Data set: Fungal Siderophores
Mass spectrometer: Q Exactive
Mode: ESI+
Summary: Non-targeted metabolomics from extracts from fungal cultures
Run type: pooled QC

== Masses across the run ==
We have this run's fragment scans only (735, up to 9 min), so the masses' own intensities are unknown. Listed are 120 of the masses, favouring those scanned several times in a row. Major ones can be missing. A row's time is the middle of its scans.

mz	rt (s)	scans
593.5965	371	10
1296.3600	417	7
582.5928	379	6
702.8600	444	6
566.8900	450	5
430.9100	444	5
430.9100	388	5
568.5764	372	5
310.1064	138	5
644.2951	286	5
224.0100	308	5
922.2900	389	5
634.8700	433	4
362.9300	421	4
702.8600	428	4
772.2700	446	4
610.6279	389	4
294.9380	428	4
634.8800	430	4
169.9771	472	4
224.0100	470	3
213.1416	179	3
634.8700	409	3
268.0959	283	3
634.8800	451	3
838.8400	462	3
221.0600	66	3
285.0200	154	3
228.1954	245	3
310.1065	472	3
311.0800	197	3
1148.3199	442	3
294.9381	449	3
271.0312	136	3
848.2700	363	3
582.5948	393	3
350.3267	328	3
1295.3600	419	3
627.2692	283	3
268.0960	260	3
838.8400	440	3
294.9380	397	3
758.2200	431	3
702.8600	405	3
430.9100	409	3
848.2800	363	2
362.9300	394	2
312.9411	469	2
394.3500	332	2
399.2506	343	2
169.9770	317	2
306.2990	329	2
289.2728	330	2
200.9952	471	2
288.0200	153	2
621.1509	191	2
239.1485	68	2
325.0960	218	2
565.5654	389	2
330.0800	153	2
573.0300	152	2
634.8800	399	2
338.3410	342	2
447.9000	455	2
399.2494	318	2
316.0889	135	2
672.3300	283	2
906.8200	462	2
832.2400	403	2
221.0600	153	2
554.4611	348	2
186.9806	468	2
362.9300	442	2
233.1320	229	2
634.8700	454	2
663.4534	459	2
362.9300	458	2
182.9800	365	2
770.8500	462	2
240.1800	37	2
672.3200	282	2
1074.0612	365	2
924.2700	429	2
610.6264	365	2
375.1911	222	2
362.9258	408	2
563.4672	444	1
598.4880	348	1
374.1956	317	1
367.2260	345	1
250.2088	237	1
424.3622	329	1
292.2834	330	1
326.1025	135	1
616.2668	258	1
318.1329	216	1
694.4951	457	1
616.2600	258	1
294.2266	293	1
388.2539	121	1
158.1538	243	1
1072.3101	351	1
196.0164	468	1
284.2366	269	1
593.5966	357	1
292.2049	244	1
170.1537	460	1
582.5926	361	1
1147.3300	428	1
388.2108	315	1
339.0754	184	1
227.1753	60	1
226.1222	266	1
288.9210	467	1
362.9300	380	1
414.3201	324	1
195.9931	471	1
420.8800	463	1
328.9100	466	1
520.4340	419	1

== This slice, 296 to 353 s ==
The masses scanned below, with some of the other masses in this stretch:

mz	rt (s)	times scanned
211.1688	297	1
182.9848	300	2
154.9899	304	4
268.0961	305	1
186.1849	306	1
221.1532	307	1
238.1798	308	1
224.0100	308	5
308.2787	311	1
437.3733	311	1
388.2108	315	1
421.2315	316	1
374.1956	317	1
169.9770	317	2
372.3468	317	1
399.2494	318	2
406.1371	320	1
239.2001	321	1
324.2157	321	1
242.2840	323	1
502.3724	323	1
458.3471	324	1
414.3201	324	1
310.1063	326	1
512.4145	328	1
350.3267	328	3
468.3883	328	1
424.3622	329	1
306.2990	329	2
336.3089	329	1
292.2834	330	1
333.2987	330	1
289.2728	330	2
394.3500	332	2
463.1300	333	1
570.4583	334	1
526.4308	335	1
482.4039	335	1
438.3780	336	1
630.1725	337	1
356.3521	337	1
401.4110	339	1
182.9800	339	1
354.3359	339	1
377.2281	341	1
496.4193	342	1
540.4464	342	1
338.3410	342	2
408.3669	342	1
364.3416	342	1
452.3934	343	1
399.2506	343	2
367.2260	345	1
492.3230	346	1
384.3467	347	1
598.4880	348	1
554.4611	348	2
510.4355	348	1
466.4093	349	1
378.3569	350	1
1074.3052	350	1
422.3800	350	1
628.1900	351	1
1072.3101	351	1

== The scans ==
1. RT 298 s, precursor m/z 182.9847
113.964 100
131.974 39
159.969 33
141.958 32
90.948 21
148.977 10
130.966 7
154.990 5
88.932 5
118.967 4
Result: Likely inorganic or metal-containing ion.

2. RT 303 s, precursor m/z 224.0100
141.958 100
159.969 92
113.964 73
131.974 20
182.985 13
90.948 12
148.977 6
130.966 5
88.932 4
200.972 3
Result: Likely inorganic or metal-containing ion.

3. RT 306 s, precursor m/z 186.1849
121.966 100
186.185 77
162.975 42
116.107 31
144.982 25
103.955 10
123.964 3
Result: Best ion formula, uncertain: C11H24NO+. Some main peaks are unassigned, so the spectrum may be mixed.

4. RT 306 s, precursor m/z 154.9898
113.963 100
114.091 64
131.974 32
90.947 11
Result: Likely iron adduct ion: FeC4H7N2O+. This scan alone may not settle the call.

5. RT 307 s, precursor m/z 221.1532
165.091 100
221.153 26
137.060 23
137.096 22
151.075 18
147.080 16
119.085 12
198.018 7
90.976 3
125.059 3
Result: The ion is C14H21O2+.
Peaks: m/z 119.085 C9H11+ | m/z 137.060 C8H9O2+ loss of C6H12 | m/z 137.096 C9H13O+ loss of C5H8O | m/z 147.080 C10H11O+ loss of C4H10O | m/z 151.075 C9H11O2+ loss of C5H10 | m/z 165.091 C10H13O2+ loss of C4H8 | m/z 221.153 precursor

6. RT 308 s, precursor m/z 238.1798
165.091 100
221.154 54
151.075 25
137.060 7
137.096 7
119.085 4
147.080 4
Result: The ion is C14H24NO2+.
Peaks: m/z 137.060 C8H9O2+ | m/z 137.096 C9H13O+ | m/z 151.075 C9H11O2+ loss of C5H13N | m/z 165.091 C10H13O2+ loss of C4H11N | m/z 221.154 C14H21O2+ loss of NH3

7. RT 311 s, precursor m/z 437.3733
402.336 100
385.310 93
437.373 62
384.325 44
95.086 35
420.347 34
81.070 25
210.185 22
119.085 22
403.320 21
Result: Formula only (level 4): C26H48N2O3, [M+H]+.
Peaks: m/z 81.070 C6H9+ | m/z 95.086 C7H11+ | m/z 119.085 C9H11+ | m/z 210.185 C13H24NO+ | m/z 384.325 C26H42NO+ loss of 2 H2O + NH3 | m/z 402.336 C26H44NO2+ loss of H2O + NH3 | m/z 420.347 C26H46NO3+ loss of NH3 | m/z 437.373 precursor

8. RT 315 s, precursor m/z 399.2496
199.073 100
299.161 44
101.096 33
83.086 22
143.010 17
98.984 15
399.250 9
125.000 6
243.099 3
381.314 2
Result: Putatively Tri(butoxyethyl)phosphate (C18H39O7P, [M+H]+): CCCCOCCOP(=O)(OCCOCCCC)OCCOCCCC Regioisomers cannot be ruled out by MS2.
Peaks: m/z 83.086 C6H11+ | m/z 98.984 H4O4P+ | m/z 101.096 C6H13O+ (*CCOCCCC) | m/z 125.000 C2H6O4P+ | m/z 143.010 C2H8O5P+ | m/z 199.073 C6H16O5P+ | m/z 243.099 C8H20O6P+ | m/z 299.161 C12H28O6P+ (*OP(=O)(OCCOCCCC)OCCOCCCC) | m/z 399.250 precursor

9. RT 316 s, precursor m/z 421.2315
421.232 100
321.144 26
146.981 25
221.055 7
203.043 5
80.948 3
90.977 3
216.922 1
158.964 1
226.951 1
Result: Elutes with scan 8, and the two masses fit one molecule, C18H39O7P, as [M+H]+ there and [M+Na]+ here. That would make the ion C18H39NaO7P+.
Peaks: m/z 146.981 C2H5NaO4P+ | m/z 203.043 C6H13NaO4P+ | m/z 221.055 C6H15NaO5P+ | m/z 321.144 C12H27NaO6P+ | m/z 421.232 precursor
Possible structures for C18H39O7P [M+Na]+ (probability): 17% Tri(butoxyethyl)phosphate, CCCCOCCOP(=O)(OCCOCCCC)OCCOCCCC | 83% other

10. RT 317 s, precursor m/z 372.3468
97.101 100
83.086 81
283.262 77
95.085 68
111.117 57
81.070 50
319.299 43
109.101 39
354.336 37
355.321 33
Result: The ion is C22H46NO3+.
Peaks: m/z 81.070 C6H9+ | m/z 83.086 C6H11+ | m/z 95.085 C7H11+ | m/z 97.101 C7H13+ | m/z 109.101 C8H13+ | m/z 111.117 C8H15+ | m/z 283.262 C18H35O2+ loss of C4H11NO | m/z 319.299 C22H39O+ loss of 2 H2O + NH3 | m/z 354.336 C22H44NO2+ loss of H2O | m/z 355.321 C22H43O3+ loss of NH3

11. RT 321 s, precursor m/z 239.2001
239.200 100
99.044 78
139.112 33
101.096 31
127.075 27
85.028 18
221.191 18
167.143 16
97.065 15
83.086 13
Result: The ion is C15H27O2+.
Peaks: m/z 83.086 C6H11+ | m/z 85.028 C4H5O2+ | m/z 97.065 C6H9O+ | m/z 99.044 C5H7O2+ | m/z 101.096 C6H13O+ | m/z 127.075 C7H11O2+ | m/z 139.112 C9H15O+ | m/z 167.143 C11H19O+ loss of C4H8O | m/z 221.191 C15H25O+ loss of H2O | m/z 239.200 precursor

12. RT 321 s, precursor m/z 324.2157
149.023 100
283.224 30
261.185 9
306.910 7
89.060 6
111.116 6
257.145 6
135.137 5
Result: The ion is C18H30NO4+.
Peaks: m/z 111.116 C8H15+ | m/z 149.023 C8H5O3+ | m/z 261.185 C17H25O2+ loss of CH5NO2

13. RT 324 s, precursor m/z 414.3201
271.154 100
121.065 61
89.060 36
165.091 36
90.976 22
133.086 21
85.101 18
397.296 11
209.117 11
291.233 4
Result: The ion is C23H44NO5+.
Peaks: m/z 85.101 C6H13+ | m/z 121.065 C8H9O+ | m/z 165.091 C10H13O2+ | m/z 209.117 C12H17O3+ | m/z 271.154 C14H23O5+ | m/z 397.296 C23H41O5+ loss of NH3

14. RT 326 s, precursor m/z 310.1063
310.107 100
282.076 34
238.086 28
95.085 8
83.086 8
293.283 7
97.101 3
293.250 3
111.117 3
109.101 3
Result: Ion C18H16NO4+, likely [M+H]+ of C18H15NO4; structure open.
Peaks: m/z 238.086 C15H12NO2+ loss of C3H4O2 | m/z 282.076 C16H12NO4+ loss of C2H4 | m/z 310.107 precursor
Possible structures for C18H15NO4 [M+H]+ (probability): 29% ethyl 4-(1,3-dioxo-4H-isoquinolin-2-yl)benzoate, CCOC(=O)c1ccc(N2C(=O)Cc3ccccc3C2=O)cc1 | 71% other

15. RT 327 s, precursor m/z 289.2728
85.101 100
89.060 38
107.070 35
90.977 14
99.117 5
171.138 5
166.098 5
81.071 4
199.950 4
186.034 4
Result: Ion C17H37O3+, likely [M+H]+ of C17H36O3; structure open.
Peaks: m/z 81.071 C6H9+ | m/z 85.101 C6H13+ | m/z 99.117 C7H15+ | m/z 107.070 C4H11O3+
Possible structures for C17H36O3 [M+H]+ (probability): 39% 2-(2-tridecoxyethoxy)ethanol, CCCCCCCCCCCCCOCCOCCO | 4% 2-[2-(11-methyldodecoxy)ethoxy]ethanol, CC(C)CCCCCCCCCCOCCOCCO | 3% CCC(C)CCCCCCCCCOCCOCCO (in silico) | 54% other

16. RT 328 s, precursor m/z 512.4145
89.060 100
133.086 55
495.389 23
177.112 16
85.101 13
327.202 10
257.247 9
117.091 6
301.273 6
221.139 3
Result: [M+NH4]+ of C26H54O8; probably Dodecylheptaglycol, CCCCCCCCCCCCOCCOCCOCCOCCOCCOCCOCCO or a near isomer.
Peaks: m/z 85.101 C6H13+ | m/z 89.060 C4H9O2+ | m/z 117.091 C6H13O2+ | m/z 133.086 C6H13O3+ | m/z 177.112 C8H17O4+ | m/z 257.247 C16H33O2+ | m/z 327.202 C14H31O8+ | m/z 495.389 C26H55O8+ loss of NH3

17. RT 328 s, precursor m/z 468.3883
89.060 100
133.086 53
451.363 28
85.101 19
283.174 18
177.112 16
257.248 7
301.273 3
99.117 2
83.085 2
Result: Ion C24H54NO7+, likely [M+NH4]+ of C24H50O7; structure open.
Peaks: m/z 85.101 C6H13+ | m/z 257.248 C16H33O2+ | m/z 283.174 C12H27O7+ | m/z 451.363 C24H51O7+ loss of NH3
Possible structures for C24H50O7 [M+NH4]+ (probability): 38% Hexaethylene glycol monododecyl ether, CCCCCCCCCCCCOCCOCCOCCOCCOCCOCCO | 5% CCCCCCCCCCC(C)OCCOCCOCCOCCOCCOCCO (in silico) | 57% other

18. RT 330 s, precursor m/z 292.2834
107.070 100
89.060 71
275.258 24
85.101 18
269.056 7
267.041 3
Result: [M+NH4]+ of C16H34O3; a weak lead is 2-(2-dodecoxyethoxy)ethanol, CCCCCCCCCCCCOCCOCCO or something close to it. Likely class: Organooxygen compounds.
Peaks: m/z 85.101 C6H13+ | m/z 107.070 C4H11O3+ | m/z 275.258 C16H35O3+ loss of NH3

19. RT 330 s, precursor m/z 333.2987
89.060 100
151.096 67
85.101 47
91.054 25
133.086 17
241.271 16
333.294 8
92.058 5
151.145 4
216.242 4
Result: [M+H]+ of C19H40O4; a weak lead is 2-[2-(2-tridecoxyethoxy)ethoxy]ethanol, CCCCCCCCCCCCCOCCOCCOCCO or something close to it.
Peaks: m/z 85.101 C6H13+ | m/z 91.054 C7H7+ | m/z 151.096 C6H15O4+

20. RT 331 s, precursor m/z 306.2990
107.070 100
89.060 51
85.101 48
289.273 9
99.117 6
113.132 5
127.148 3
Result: Elutes with scan 15, and together they fit one molecule, C17H36O3, as [M+H]+ there and [M+NH4]+ here. That would make the ion C17H40NO3+.
Peaks: m/z 85.101 C6H13+ | m/z 99.117 C7H15+ | m/z 107.070 C4H11O3+ | m/z 113.132 C8H17+ | m/z 289.273 C17H37O3+ loss of NH3
Possible structures for C17H36O3 [M+NH4]+ (probability): 16% 2-(2-tridecoxyethoxy)ethanol, CCCCCCCCCCCCCOCCOCCO | 8% 2-[2-(11-methyldodecoxy)ethoxy]ethanol, CC(C)CCCCCCCCCCOCCOCCO | 3% CCC(C)CCCCCCCCCOCCOCCO (in silico) | 73% other

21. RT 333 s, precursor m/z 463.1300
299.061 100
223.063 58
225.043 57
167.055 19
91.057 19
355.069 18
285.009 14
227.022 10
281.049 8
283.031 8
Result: Likely siloxane background ion.

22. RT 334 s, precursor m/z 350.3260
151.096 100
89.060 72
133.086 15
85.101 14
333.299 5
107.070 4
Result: Ion C19H44NO4+, likely [M+NH4]+ of C19H40O4; structure open. Likely class: Organooxygen compounds.
Peaks: m/z 85.101 C6H13+ | m/z 107.070 C4H11O3+ | m/z 151.096 C6H15O4+ | m/z 333.299 C19H41O4+ loss of NH3
Possible structures for C19H40O4 [M+NH4]+ (probability): 50% 2-[2-(2-tridecoxyethoxy)ethoxy]ethanol, CCCCCCCCCCCCCOCCOCCOCCO | 9% 2-[2-(2-tridecan-2-yloxyethoxy)ethoxy]ethanol, CCCCCCCCCCCC(C)OCCOCCOCCO | 41% other

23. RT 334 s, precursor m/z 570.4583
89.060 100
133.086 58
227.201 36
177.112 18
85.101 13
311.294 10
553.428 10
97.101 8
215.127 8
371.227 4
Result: Ion C29H64NO9+, likely [M+NH4]+ of C29H60O9; structure open.
Peaks: m/z 85.101 C6H13+ | m/z 89.060 C4H9O2+ | m/z 97.101 C7H13+ | m/z 133.086 C6H13O3+ | m/z 177.112 C8H17O4+ | m/z 215.127 C11H19O4+ | m/z 227.201 C14H27O2+ | m/z 311.294 C20H39O2+ | m/z 371.227 C16H35O9+

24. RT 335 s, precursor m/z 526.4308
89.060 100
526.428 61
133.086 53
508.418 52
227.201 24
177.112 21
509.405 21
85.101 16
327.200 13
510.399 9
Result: The ion is C27H60NO8+.
Peaks: m/z 85.101 C6H13+ | m/z 227.201 C14H27O2+ | m/z 327.200 C14H31O8+ | m/z 508.418 C27H58NO7+ loss of H2O | m/z 509.405 C27H57O8+ loss of NH3 | m/z 510.399 C26H56NO8+ loss of CH4 | m/z 526.428 precursor

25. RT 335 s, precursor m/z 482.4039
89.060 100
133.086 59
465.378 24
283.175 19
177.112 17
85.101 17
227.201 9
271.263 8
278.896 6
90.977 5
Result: Ion C25H56NO7+, likely [M+NH4]+ of C25H52O7; structure open. Likely class: Organooxygen compounds.
Peaks: m/z 85.101 C6H13+ | m/z 227.201 C14H27O2+ | m/z 283.175 C12H27O7+ | m/z 465.378 C25H53O7+ loss of NH3

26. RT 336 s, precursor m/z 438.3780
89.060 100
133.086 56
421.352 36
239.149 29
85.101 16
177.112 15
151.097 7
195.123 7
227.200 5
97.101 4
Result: Ion C23H52NO6+, likely [M+NH4]+ of C23H48O6; structure open.
Peaks: m/z 85.101 C6H13+ | m/z 97.101 C7H13+ | m/z 151.097 C6H15O4+ | m/z 195.123 C8H19O5+ | m/z 227.200 C14H27O2+ | m/z 239.149 C10H23O6+ | m/z 421.352 C23H49O6+ loss of NH3

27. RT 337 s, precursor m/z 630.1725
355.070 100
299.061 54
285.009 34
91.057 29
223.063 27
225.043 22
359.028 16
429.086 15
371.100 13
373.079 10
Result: Likely siloxane background ion.

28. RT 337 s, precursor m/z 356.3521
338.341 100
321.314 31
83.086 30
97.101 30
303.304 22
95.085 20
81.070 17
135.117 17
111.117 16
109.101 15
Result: The ion is C22H46NO2+.
Peaks: m/z 81.070 C6H9+ | m/z 83.086 C6H11+ | m/z 95.085 C7H11+ | m/z 97.101 C7H13+ | m/z 109.101 C8H13+ | m/z 111.117 C8H15+ | m/z 135.117 C10H15+ | m/z 303.304 C22H39+ loss of 2 H2O + NH3 | m/z 321.314 C22H41O+ loss of H2O + NH3 | m/z 338.341 C22H44NO+ loss of H2O

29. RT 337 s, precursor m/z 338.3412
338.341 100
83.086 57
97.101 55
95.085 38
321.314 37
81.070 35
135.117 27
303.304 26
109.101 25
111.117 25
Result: The ion is C22H44NO+.
Peaks: m/z 81.070 C6H9+ | m/z 83.086 C6H11+ | m/z 95.085 C7H11+ | m/z 97.101 C7H13+ | m/z 109.101 C8H13+ | m/z 111.117 C8H15+ | m/z 135.117 C10H15+ | m/z 303.304 C22H39+ loss of H2O + NH3 | m/z 321.314 C22H41O+ loss of NH3 | m/z 338.341 precursor

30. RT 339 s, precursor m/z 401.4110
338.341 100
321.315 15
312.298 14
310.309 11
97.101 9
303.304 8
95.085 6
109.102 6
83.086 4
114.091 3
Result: No annotation.

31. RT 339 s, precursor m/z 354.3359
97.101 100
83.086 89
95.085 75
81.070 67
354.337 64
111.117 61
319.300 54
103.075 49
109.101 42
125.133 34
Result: The ion is C22H44NO2+.
Peaks: m/z 81.070 C6H9+ | m/z 83.086 C6H11+ | m/z 95.085 C7H11+ | m/z 97.101 C7H13+ | m/z 103.075 C5H11O2+ | m/z 109.101 C8H13+ | m/z 111.117 C8H15+ | m/z 125.133 C9H17+ | m/z 319.300 C22H39O+ loss of H2O + NH3 | m/z 354.337 precursor

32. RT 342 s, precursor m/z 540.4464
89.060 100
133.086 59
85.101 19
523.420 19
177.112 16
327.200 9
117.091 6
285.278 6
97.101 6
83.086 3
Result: [M+NH4]+ of C28H58O8; a weak lead is CCCCCCCCCCCCCCOCCOCCOCCOCCOCCOCCOCCO or something close to it.
Peaks: m/z 85.101 C6H13+ | m/z 97.101 C7H13+ | m/z 117.091 C6H13O2+ | m/z 285.278 C18H37O2+ | m/z 327.200 C14H31O8+ | m/z 523.420 C28H59O8+ loss of NH3

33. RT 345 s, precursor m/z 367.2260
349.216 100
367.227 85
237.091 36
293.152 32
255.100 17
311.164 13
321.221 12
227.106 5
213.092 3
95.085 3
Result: The ion is C24H31O3+.
Peaks: m/z 227.106 C15H15O2+ | m/z 237.091 C16H13O2+ | m/z 255.100 C16H15O3+ | m/z 293.152 C20H21O2+ loss of C4H10O | m/z 311.164 C20H23O3+ loss of C4H8 | m/z 321.221 C23H29O+ loss of CH2O2 | m/z 349.216 C24H29O2+ loss of H2O | m/z 367.227 precursor

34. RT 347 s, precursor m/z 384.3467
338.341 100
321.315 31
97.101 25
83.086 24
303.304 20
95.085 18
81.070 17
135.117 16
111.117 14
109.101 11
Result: Ion C23H46NO3+, likely [M+H]+ of C23H45NO3; structure open.
Peaks: m/z 81.070 C6H9+ | m/z 83.086 C6H11+ | m/z 95.085 C7H11+ | m/z 97.101 C7H13+ | m/z 109.101 C8H13+ | m/z 111.117 C8H15+ | m/z 135.117 C10H15+ | m/z 303.304 C22H39+ | m/z 321.315 C22H41O+ loss of CH5NO2 | m/z 338.341 C22H44NO+ loss of CH2O2
Possible structures for C23H45NO3 [M+H]+ (probability): 14% 23-amino-23-oxotricosanoic acid, NC(=O)CCCCCCCCCCCCCCCCCCCCCC(=O)O | 86% other

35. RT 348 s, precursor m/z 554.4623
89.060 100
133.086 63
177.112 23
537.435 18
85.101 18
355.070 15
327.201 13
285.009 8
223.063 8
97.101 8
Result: Ion C29H64NO8+, likely [M+NH4]+ of C29H60O8; structure open.
Peaks: m/z 85.101 C6H13+ | m/z 97.101 C7H13+ | m/z 327.201 C14H31O8+ | m/z 537.435 C29H61O8+ loss of NH3
Possible structures for C29H60O8 [M+NH4]+ (probability): 48% CCCCCCCCCCCCCCCOCCOCCOCCOCCOCCOCCOCCO | 52% other

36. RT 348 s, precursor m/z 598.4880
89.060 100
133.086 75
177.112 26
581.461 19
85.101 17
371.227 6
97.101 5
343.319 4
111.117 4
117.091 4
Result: [M+NH4]+ of C31H64O9; a weak lead is CCCCCCCCCCCCCCCOCCOCCOCCOCCOCCOCCOCCOCCO or something close to it. Likely class: Organooxygen compounds.
Peaks: m/z 85.101 C6H13+ | m/z 97.101 C7H13+ | m/z 111.117 C8H15+ | m/z 117.091 C6H13O2+ | m/z 371.227 C16H35O9+ | m/z 581.461 C31H65O9+ loss of NH3

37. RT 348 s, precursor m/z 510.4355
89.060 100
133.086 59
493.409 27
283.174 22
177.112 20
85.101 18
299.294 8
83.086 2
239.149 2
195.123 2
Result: Ion C27H60NO7+, likely [M+NH4]+ of C27H56O7; structure open.
Peaks: m/z 85.101 C6H13+ | m/z 283.174 C12H27O7+ | m/z 493.409 C27H57O7+ loss of NH3
Possible structures for C27H56O7 [M+NH4]+ (probability): 50% CCCCCCCCCCCCCCCOCCOCCOCCOCCOCCOCCO | 50% other

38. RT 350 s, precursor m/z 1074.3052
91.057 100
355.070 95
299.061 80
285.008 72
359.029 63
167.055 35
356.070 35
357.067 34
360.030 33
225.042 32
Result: Likely siloxane background ion.

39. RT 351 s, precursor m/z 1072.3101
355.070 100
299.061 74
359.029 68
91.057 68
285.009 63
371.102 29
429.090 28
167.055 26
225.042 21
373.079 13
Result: Likely siloxane background ion.

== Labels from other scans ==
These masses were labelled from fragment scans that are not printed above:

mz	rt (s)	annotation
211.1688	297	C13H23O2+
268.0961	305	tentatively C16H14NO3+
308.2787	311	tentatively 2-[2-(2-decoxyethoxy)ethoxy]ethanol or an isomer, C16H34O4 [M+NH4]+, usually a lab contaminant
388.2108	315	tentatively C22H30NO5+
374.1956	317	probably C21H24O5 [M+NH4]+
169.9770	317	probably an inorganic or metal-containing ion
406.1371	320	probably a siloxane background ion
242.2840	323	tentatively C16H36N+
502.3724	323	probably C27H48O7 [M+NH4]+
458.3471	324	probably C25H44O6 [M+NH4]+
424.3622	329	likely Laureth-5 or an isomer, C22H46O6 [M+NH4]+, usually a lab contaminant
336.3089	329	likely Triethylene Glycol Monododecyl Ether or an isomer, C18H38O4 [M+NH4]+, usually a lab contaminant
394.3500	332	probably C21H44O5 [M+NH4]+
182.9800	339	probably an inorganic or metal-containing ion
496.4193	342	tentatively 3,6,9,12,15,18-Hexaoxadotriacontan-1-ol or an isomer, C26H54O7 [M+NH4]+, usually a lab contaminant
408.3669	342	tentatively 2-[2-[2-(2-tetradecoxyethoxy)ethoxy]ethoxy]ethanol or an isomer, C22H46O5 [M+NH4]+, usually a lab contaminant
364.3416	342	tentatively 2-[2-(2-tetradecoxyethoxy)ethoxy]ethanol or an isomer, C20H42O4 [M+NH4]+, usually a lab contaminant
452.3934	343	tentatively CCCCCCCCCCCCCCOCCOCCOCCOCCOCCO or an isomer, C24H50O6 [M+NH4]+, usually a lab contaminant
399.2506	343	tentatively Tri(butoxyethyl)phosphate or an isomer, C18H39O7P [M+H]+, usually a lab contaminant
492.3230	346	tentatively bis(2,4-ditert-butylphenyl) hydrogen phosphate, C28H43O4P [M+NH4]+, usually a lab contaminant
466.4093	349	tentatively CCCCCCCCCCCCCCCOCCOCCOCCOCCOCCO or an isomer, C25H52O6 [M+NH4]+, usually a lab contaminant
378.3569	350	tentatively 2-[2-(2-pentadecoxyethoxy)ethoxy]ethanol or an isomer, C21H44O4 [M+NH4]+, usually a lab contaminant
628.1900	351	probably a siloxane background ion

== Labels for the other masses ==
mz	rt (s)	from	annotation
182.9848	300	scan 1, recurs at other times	probably an inorganic or metal-containing ion (perhaps background, or a peak's tail)
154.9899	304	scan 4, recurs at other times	probably an iron adduct ion (perhaps background, or a peak's tail)
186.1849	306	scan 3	tentatively C11H24NO+ (the spectrum may be mixed)
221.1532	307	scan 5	C14H21O2+
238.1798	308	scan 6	C14H24NO2+
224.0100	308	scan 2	probably an inorganic or metal-containing ion
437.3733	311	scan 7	probably C26H48N2O3 [M+H]+
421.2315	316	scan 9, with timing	probably [M+Na]+ of the molecule that gives 399.2494 (putatively Tri(butoxyethyl)phosphate), usually a lab contaminant
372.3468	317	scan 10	C22H46NO3+
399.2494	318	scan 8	putatively Tri(butoxyethyl)phosphate, C18H39O7P [M+H]+, usually a lab contaminant
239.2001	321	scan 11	C15H27O2+
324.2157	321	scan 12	C18H30NO4+
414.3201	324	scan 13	C23H44NO5+
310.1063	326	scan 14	probably C18H15NO4 [M+H]+
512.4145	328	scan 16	likely Dodecylheptaglycol or an isomer, C26H54O8 [M+NH4]+, usually a lab contaminant
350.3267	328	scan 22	probably C19H40O4 [M+NH4]+
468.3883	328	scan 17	probably C24H50O7 [M+NH4]+
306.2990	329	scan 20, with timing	probably [M+NH4]+ of the molecule that gives 289.2728 (C17H36O3)
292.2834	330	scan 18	tentatively 2-(2-dodecoxyethoxy)ethanol or an isomer, C16H34O3 [M+NH4]+, usually a lab contaminant
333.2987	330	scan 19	tentatively 2-[2-(2-tridecoxyethoxy)ethoxy]ethanol or an isomer, C19H40O4 [M+H]+, usually a lab contaminant
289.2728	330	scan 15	probably C17H36O3 [M+H]+
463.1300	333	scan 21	probably a siloxane background ion
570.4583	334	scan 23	probably C29H60O9 [M+NH4]+
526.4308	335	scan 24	C27H60NO8+
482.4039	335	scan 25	probably C25H52O7 [M+NH4]+
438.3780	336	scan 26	probably C23H48O6 [M+NH4]+
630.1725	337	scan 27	probably a siloxane background ion
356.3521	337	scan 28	C22H46NO2+
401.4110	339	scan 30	no label
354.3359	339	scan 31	C22H44NO2+
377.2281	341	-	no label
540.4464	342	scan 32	tentatively CCCCCCCCCCCCCCOCCOCCOCCOCCOCCOCCOCCO or an isomer, C28H58O8 [M+NH4]+, usually a lab contaminant
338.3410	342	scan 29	C22H44NO+
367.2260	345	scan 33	C24H31O3+
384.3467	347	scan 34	probably C23H45NO3 [M+H]+
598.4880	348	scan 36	tentatively CCCCCCCCCCCCCCCOCCOCCOCCOCCOCCOCCOCCOCCO or an isomer, C31H64O9 [M+NH4]+, usually a lab contaminant
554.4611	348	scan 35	probably C29H60O8 [M+NH4]+
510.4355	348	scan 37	probably C27H56O7 [M+NH4]+
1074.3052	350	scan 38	probably a siloxane background ion
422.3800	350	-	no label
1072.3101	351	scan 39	probably a siloxane background ion

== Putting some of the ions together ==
- At 318 s, 2 masses probably come from one molecule, putatively Tri(butoxyethyl)phosphate (C18H39O7P), usually a lab contaminant: 399.2494 [M+H]+ and 421.2315 [M+Na]+.
- At 330 s, 2 masses probably come from one molecule, C17H36O3: 289.2728 [M+H]+ and 306.2990 [M+NH4]+.